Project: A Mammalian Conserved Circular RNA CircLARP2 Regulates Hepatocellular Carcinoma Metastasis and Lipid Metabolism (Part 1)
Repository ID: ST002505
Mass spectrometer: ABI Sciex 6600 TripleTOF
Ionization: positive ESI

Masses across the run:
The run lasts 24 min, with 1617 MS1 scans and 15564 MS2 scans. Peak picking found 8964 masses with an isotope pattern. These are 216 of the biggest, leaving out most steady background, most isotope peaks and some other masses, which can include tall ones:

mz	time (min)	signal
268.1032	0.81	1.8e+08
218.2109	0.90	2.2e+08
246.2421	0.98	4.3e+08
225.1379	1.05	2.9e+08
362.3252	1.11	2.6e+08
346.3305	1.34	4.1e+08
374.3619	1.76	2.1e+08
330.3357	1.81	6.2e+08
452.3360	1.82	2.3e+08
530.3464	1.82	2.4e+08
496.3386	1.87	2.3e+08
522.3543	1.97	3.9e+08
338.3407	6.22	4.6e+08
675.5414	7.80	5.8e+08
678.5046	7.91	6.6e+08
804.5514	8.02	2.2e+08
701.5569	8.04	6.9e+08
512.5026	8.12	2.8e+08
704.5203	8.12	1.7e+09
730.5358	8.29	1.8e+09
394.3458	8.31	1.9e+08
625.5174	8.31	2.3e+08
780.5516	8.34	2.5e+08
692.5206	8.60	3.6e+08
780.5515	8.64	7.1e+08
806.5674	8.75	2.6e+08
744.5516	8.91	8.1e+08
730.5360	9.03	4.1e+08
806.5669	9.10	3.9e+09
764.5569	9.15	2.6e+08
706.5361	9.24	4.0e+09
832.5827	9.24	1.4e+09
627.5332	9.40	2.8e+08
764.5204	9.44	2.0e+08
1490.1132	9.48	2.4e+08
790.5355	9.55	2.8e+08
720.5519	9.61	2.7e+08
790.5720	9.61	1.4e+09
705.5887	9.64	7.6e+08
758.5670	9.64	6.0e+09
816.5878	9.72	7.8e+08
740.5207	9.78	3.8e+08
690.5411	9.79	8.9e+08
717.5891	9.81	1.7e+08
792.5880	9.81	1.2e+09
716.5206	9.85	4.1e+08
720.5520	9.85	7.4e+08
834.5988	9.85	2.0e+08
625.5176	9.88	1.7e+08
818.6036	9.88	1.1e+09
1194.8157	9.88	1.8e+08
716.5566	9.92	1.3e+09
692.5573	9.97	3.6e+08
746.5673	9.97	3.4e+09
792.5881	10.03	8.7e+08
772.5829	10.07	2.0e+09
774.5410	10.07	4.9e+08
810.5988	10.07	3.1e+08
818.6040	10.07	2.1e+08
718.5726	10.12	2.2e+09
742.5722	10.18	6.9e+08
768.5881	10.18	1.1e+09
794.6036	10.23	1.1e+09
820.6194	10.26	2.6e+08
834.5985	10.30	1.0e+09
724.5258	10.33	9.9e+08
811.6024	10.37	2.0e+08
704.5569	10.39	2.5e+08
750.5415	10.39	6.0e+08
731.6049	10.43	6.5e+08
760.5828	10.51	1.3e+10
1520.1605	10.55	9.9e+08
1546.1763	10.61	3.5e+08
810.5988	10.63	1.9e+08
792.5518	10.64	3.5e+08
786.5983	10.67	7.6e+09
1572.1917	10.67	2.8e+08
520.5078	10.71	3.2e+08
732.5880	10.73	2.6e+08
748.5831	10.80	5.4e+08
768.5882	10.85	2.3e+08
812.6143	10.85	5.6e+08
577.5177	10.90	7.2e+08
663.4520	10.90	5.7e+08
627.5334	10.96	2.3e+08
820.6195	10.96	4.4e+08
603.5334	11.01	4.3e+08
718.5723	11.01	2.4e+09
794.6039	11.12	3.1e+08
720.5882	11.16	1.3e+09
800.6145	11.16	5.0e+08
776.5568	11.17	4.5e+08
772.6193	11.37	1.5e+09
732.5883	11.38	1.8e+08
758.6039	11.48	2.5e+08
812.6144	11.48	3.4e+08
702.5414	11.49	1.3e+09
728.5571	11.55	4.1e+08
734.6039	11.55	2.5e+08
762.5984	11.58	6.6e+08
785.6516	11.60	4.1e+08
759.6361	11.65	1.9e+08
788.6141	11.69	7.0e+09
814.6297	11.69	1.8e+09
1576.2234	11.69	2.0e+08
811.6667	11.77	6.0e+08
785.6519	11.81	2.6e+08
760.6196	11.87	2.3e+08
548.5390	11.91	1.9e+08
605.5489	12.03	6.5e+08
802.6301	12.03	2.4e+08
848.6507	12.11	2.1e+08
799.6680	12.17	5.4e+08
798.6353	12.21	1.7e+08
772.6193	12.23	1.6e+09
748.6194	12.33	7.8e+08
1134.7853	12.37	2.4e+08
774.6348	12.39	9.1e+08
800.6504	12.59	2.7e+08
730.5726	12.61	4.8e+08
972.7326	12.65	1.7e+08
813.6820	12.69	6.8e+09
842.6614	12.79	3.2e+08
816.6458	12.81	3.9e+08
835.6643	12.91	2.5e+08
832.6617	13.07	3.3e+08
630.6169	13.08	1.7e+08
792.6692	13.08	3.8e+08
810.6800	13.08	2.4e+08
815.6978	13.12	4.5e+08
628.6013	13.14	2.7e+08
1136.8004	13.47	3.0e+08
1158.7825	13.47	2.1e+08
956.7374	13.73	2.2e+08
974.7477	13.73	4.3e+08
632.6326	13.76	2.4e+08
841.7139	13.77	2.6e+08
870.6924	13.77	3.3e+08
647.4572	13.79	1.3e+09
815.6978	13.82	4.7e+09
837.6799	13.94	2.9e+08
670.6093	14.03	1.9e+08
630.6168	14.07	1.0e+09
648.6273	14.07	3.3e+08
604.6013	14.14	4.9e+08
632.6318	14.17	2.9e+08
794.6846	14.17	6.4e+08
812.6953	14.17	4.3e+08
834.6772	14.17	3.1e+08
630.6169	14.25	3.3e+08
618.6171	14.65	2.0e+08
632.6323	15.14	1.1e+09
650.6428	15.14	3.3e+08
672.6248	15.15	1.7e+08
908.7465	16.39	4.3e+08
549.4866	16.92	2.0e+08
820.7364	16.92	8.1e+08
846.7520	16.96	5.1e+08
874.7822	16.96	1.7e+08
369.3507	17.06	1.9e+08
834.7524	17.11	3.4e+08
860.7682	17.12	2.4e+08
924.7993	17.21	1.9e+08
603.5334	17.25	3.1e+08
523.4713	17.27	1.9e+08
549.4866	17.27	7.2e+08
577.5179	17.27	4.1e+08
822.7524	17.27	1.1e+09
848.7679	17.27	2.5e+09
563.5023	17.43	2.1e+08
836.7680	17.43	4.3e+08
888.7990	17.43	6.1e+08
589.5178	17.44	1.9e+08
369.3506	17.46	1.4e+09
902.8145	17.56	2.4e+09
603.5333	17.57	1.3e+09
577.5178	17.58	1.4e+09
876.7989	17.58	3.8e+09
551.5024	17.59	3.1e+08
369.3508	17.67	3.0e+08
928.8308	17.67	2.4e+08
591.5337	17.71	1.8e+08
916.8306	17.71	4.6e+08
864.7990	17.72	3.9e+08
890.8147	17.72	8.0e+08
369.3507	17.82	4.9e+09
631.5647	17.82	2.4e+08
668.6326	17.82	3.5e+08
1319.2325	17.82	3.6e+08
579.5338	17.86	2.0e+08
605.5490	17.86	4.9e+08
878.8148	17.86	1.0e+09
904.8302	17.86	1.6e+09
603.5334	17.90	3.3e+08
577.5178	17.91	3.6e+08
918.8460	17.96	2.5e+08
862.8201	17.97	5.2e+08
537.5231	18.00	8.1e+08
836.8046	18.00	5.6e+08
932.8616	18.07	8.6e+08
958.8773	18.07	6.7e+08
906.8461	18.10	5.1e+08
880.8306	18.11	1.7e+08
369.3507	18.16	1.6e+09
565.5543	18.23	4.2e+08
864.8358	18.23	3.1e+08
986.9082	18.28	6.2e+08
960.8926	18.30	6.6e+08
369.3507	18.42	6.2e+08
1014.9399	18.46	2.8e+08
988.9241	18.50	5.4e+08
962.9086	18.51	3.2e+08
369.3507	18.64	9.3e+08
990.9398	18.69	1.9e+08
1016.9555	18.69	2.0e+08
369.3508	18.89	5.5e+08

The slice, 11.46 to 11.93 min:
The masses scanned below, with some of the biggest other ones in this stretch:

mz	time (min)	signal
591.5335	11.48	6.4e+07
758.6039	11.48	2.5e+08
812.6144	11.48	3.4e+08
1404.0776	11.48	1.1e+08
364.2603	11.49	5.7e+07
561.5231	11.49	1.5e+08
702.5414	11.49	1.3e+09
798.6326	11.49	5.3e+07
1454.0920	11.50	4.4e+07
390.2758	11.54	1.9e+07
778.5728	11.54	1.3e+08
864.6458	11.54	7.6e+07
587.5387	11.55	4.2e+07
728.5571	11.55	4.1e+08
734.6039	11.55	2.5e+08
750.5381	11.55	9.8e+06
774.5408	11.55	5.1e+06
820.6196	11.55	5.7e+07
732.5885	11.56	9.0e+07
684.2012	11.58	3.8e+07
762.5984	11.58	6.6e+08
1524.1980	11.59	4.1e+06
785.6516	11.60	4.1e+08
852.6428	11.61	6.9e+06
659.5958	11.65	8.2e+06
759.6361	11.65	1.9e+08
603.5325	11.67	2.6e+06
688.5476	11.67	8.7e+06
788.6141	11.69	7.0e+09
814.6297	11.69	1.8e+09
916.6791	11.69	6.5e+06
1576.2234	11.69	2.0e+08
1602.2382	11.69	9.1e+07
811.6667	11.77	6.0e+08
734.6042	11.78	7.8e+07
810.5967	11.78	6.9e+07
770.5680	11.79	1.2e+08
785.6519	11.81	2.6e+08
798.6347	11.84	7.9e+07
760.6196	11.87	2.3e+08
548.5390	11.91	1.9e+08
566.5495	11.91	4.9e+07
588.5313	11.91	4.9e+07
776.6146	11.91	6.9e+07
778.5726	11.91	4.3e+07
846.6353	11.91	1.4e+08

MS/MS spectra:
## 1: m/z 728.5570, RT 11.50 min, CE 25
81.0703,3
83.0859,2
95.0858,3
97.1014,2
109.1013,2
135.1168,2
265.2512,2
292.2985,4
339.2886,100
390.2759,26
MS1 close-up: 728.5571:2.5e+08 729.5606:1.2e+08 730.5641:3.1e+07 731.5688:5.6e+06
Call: Tentatively the lipid PE O-36:3 (C41H78NO7P, [M+H]+).
Peak formulas, by exact mass: 390.2759 C20H41NO4P+; 339.2886 C21H39O3+

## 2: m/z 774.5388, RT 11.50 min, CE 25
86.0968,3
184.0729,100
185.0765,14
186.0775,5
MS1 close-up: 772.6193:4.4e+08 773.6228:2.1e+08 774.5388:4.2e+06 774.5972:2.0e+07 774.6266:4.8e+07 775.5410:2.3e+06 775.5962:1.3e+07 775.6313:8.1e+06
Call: Tentative composition C43H78NNaO7P+. Another ion of the same compound would help confirm this. The spectrum may be mixed.

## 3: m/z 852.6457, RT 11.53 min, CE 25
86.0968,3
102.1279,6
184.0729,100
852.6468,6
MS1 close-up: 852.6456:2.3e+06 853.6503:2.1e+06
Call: Tentative composition C49H91NO8P+.
Peak formulas, by exact mass: 852.6468 C49H91NO8P+ (precursor); 184.0729 C5H15NO4P+; 102.1279 C6H16N+

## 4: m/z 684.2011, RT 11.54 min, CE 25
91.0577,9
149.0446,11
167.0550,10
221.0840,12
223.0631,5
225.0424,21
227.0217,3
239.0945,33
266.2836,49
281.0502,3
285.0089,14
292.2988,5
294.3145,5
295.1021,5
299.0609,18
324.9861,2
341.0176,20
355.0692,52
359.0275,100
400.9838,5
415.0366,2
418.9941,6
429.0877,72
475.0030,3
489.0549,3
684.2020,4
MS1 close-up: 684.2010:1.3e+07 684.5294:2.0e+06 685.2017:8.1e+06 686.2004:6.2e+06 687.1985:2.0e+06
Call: Likely siloxane background ion.

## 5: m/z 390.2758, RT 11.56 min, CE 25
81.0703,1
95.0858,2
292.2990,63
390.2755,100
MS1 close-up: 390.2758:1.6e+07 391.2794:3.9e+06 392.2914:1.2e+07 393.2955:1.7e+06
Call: Comes out with scan 1, whose fragments include this mass, so it may be a piece formed before the scan. Without that clue: The ion is C20H41NO4P+.

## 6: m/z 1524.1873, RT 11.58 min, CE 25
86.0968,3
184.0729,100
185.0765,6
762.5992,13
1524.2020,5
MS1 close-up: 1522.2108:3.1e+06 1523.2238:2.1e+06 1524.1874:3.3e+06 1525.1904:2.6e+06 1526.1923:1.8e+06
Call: Probably PC 34:0, C42H84NO8P, as [2M+H]+. Another ion of the same compound would help confirm this.
Peak formulas, by exact mass: 1524.2020 C84H169N2O16P2+ (precursor); 184.0729 C5H15NO4P+

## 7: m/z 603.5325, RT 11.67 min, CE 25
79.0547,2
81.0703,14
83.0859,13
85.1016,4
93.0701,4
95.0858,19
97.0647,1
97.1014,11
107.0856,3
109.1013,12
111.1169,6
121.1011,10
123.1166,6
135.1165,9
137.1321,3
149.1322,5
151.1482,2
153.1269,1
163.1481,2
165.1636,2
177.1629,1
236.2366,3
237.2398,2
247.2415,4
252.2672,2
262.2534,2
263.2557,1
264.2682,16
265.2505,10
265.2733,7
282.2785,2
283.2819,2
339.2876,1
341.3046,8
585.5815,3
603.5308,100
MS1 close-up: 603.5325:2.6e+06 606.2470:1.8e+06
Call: Low-mass fragments fit 165.1636 C12H21+, 163.1481 C12H19+, 151.1482 C11H19+, 149.1322 C11H17+, 137.1321 C10H17+, 135.1165 C10H15+, 123.1166 C9H15+, 121.1011 C9H13+, 111.1169 C8H15+, 109.1013 C8H13+, 107.0856 C8H11+, 97.1014 C7H13+, 97.0647 C6H9O+, 95.0858 C7H11+, 93.0701 C7H9+, 85.1016 C6H13+, 83.0859 C6H11+, 81.0703 C6H9+, 79.0547 C6H7+. No confident formula. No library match.

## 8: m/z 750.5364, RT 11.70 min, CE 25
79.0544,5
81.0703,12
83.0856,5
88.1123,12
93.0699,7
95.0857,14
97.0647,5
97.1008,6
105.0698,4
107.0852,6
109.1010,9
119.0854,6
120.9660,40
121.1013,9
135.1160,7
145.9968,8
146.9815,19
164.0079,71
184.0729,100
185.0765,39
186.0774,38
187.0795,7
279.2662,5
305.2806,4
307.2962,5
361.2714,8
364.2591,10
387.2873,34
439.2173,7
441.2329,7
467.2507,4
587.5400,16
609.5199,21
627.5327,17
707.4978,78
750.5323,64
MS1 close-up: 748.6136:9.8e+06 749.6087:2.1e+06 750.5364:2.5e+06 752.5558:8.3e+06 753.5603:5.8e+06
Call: This mass peaks at the same time as that of scan 1, and the two masses fit one molecule, C41H78NO7P, as [M+H]+ there and [M+Na]+ here. Without that clue: Precursor loses C2H8NO4P to 609.5199. Low-mass fragments fit 121.1013 C9H13+, 119.0854 C9H11+, 109.1010 C8H13+, 107.0852 C8H11+, 97.1008 C7H13+, 97.0647 C6H9O+, 95.0857 C7H11+, 93.0699 C7H9+, 88.1123 C5H14N+, 81.0703 C6H9+. No confident formula. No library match.

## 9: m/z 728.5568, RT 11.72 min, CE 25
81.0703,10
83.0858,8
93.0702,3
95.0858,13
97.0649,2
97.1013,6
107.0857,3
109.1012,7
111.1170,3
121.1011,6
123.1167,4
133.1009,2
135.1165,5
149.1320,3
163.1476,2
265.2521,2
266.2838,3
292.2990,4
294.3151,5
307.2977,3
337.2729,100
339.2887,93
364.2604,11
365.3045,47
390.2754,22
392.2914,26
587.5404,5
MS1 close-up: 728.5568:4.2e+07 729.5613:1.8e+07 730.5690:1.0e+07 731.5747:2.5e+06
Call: The ion is C41H79NO7P+. Class: Glycerophospholipids.
Peak formulas, by exact mass: 587.5404 C39H71O3+ loss of C2H8NO4P; 392.2914 C24H40O4+•; 365.3045 C23H41O3+; 364.2604 C18H39NO4P+; 339.2887 C21H39O3+; 294.3151 C20H40N+; 135.1165 C10H15+; 121.1011 C9H13+; 109.1012 C8H13+; 97.1013 C7H13+; 95.0858 C7H11+; 83.0858 C6H11+; 81.0703 C6H9+

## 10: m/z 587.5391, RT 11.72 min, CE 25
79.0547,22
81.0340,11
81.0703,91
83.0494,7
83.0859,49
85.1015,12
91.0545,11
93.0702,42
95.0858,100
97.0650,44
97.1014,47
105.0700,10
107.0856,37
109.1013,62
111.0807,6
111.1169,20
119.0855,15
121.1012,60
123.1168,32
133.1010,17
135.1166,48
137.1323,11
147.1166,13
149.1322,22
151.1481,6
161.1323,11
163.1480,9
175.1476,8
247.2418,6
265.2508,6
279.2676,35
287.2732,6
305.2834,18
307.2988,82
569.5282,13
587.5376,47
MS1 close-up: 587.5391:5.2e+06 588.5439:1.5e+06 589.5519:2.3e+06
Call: Tentative composition C39H71O3+.
Peak formulas, by exact mass: 587.5376 C39H71O3+ (precursor); 569.5282 C39H69O2+ loss of H2O; 305.2834 C21H37O+; 287.2732 C21H35+; 279.2676 C19H35O+; 247.2418 C18H31+; 175.1476 C13H19+; 163.1480 C12H19+; 161.1323 C12H17+; 151.1481 C11H19+; 149.1322 C11H17+; 147.1166 C11H15+; 137.1323 C10H17+; 135.1166 C10H15+; 133.1010 C10H13+; 123.1168 C9H15+; 121.1012 C9H13+; 119.0855 C9H11+; 111.1169 C8H15+; 111.0807 C7H11O+; 109.1013 C8H13+; 107.0856 C8H11+; 105.0700 C8H9+; 97.1014 C7H13+; 97.0650 C6H9O+; 95.0858 C7H11+; 93.0702 C7H9+; 91.0545 C7H7+; 85.1015 C6H13+; 83.0859 C6H11+; 83.0494 C5H7O+; 81.0703 C6H9+; 81.0340 C5H5O+; 79.0547 C6H7+

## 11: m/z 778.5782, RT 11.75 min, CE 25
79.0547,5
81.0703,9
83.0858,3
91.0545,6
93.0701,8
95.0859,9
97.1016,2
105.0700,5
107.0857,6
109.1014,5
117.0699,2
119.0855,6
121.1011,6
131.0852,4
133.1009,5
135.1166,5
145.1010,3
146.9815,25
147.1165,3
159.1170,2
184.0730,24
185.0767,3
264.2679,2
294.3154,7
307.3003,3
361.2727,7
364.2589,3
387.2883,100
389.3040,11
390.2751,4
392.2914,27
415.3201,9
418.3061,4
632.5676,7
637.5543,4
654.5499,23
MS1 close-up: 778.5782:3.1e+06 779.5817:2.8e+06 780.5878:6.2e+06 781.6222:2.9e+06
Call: Low-mass fragments fit 121.1011 C9H13+, 119.0855 C9H11+, 107.0857 C8H11+, 95.0859 C7H11+, 93.0701 C7H9+, 91.0545 C7H7+, 81.0703 C6H9+, 79.0547 C6H7+. No confident formula. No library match.

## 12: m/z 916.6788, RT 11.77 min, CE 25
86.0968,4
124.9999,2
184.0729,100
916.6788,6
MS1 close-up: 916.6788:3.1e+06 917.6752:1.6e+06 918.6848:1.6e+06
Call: C54H95NO8P+; most likely C54H94NO8P as [M+H]+. No structure assigned. Class: Glycerophospholipids.
Peak formulas, by exact mass: 916.6788 C54H95NO8P+ (precursor); 184.0729 C5H15NO4P+

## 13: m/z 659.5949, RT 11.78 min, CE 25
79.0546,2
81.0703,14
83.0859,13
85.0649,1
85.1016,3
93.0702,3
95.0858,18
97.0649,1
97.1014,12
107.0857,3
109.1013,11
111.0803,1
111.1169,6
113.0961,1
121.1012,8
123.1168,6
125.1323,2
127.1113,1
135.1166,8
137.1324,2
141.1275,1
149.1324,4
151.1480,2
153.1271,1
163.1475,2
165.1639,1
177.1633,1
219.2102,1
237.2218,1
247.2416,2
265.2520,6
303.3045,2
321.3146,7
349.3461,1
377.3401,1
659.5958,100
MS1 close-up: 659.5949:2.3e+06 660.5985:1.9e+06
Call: Tentative composition C43H79O4+.
Peak formulas, by exact mass: 659.5958 C43H79O4+ (precursor); 349.3461 C24H45O+; 321.3146 C22H41O+; 303.3045 C22H39+; 265.2520 C18H33O+; 247.2416 C18H31+; 237.2218 C16H29O+; 177.1633 C13H21+; 165.1639 C12H21+; 163.1475 C12H19+; 153.1271 C10H17O+; 151.1480 C11H19+; 149.1324 C11H17+; 141.1275 C9H17O+; 137.1324 C10H17+; 135.1166 C10H15+; 125.1323 C9H17+; 123.1168 C9H15+; 121.1012 C9H13+; 113.0961 C7H13O+; 111.1169 C8H15+; 111.0803 C7H11O+; 109.1013 C8H13+; 107.0857 C8H11+; 97.1014 C7H13+; 95.0858 C7H11+; 93.0702 C7H9+; 85.1016 C6H13+; 85.0649 C5H9O+; 83.0859 C6H11+; 81.0703 C6H9+; 79.0546 C6H7+

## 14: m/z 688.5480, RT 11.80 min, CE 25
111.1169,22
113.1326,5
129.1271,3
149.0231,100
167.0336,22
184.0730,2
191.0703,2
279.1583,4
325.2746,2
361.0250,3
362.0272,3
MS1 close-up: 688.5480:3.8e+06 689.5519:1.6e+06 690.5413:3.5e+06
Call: Low-mass fragments fit 149.0231 C8H5O3+, 111.1169 C8H15+. No confident formula. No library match.

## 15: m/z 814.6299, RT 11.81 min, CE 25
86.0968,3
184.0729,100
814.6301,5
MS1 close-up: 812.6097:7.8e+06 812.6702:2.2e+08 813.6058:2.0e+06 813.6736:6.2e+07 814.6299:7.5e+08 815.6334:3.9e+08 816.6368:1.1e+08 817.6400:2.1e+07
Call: C46H89NO8P+; most likely C46H88NO8P as [M+H]+. No structure assigned. Class: Glycerophospholipids.
Peak formulas, by exact mass: 814.6301 C46H89NO8P+ (precursor); 184.0729 C5H15NO4P+

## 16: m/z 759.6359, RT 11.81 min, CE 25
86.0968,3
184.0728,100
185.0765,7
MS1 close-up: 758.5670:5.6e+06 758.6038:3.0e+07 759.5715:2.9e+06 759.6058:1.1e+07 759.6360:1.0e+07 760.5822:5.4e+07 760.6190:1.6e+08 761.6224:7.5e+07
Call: [M+H]+ of SM 38:1;O2, C43H87N2O6P.
Peak formulas, by exact mass: 184.0728 C5H15NO4P+

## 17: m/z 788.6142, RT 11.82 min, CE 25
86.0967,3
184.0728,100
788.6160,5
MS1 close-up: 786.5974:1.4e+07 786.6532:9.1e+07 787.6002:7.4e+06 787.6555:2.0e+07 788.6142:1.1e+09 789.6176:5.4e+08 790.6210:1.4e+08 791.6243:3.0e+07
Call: C44H87NO8P+; most likely C44H86NO8P as [M+H]+. No structure assigned. Class: Glycerophospholipids.
Peak formulas, by exact mass: 788.6160 C44H87NO8P+ (precursor); 184.0728 C5H15NO4P+

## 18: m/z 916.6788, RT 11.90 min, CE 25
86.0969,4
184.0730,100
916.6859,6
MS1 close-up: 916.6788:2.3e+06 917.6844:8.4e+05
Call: C54H95NO8P+; most likely C54H94NO8P as [M+H]+. No structure assigned. Class: Glycerophospholipids.
Peak formulas, by exact mass: 916.6859 C54H95NO8P+ (precursor); 184.0730 C5H15NO4P+; 86.0969 C5H12N+

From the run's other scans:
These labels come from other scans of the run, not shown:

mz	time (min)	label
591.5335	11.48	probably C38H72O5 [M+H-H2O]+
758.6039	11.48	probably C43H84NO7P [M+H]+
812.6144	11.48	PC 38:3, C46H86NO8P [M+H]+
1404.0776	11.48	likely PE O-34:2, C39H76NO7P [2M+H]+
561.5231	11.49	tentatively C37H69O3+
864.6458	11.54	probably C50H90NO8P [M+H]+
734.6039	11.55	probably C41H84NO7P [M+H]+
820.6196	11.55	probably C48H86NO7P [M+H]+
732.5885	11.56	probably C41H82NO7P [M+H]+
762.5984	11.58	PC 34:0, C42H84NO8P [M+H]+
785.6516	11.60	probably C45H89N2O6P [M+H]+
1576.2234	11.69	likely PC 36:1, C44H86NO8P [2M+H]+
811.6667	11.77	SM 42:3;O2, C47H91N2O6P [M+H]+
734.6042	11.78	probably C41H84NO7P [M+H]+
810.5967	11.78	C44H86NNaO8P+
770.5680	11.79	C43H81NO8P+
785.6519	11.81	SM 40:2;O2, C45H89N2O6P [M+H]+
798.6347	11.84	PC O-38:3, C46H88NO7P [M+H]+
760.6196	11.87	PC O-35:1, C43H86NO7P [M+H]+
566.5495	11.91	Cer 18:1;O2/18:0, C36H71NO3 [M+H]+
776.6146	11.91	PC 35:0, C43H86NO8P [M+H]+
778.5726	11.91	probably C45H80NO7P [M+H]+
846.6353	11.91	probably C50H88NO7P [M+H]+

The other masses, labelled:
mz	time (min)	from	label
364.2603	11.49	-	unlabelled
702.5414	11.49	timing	probably [M+H]+ of the molecule that gives 1404.0776 (likely PE O-34:2)
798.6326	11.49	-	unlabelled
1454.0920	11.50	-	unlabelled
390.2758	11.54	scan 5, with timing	C20H41NO4P+, probably an in-source fragment of the molecule that gives 728.5571 (tentatively PE O-36:3)
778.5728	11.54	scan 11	unlabelled
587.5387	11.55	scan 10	tentatively C39H71O3+
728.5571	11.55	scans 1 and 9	tentatively PE O-36:3, C41H78NO7P [M+H]+
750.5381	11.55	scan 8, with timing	probably [M+Na]+ of the molecule that gives 728.5571 (tentatively PE O-36:3)
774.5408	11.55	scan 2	tentatively C43H78NNaO7P+ (the spectrum may be mixed)
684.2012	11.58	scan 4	probably a siloxane background ion
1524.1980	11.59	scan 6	likely PC 34:0, C42H84NO8P [2M+H]+
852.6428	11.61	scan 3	tentatively C49H91NO8P+
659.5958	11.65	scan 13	tentatively C43H79O4+
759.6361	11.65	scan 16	SM 38:1;O2, C43H87N2O6P [M+H]+
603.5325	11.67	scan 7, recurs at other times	unlabelled (perhaps background, or a peak's tail)
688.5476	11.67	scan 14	unlabelled
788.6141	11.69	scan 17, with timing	probably [M+H]+ of the molecule that gives 1576.2234 (likely PC 36:1)
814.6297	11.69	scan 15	probably C46H88NO8P [M+H]+
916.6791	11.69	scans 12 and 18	probably C54H94NO8P [M+H]+
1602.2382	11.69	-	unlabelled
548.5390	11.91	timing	probably [M+H-H2O]+ of the molecule that gives 566.5495 (Cer 18:1;O2/18:0)
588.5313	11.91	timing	probably [M+Na]+ of the molecule that gives 566.5495 (Cer 18:1;O2/18:0)

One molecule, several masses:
- At 11.48 min, 2 masses probably come from one molecule, likely PE O-34:2 (C39H76NO7P): 1404.0776 [2M+H]+ and 702.5414 [M+H]+.
- At 11.55 min, 3 masses probably come from one molecule, tentatively PE O-36:3 (C41H78NO7P): 728.5571 [M+H]+, 750.5381 [M+Na]+ and 390.2758 fragment.
- At 11.69 min, 2 masses probably come from one molecule, likely PC 36:1 (C44H86NO8P): 1576.2234 [2M+H]+ and 788.6141 [M+H]+.
- At 11.91 min, 3 masses probably come from one molecule, Cer 18:1;O2/18:0 (C36H71NO3): 566.5495 [M+H]+, 588.5313 [M+Na]+ and 548.5390 [M+H-H2O]+.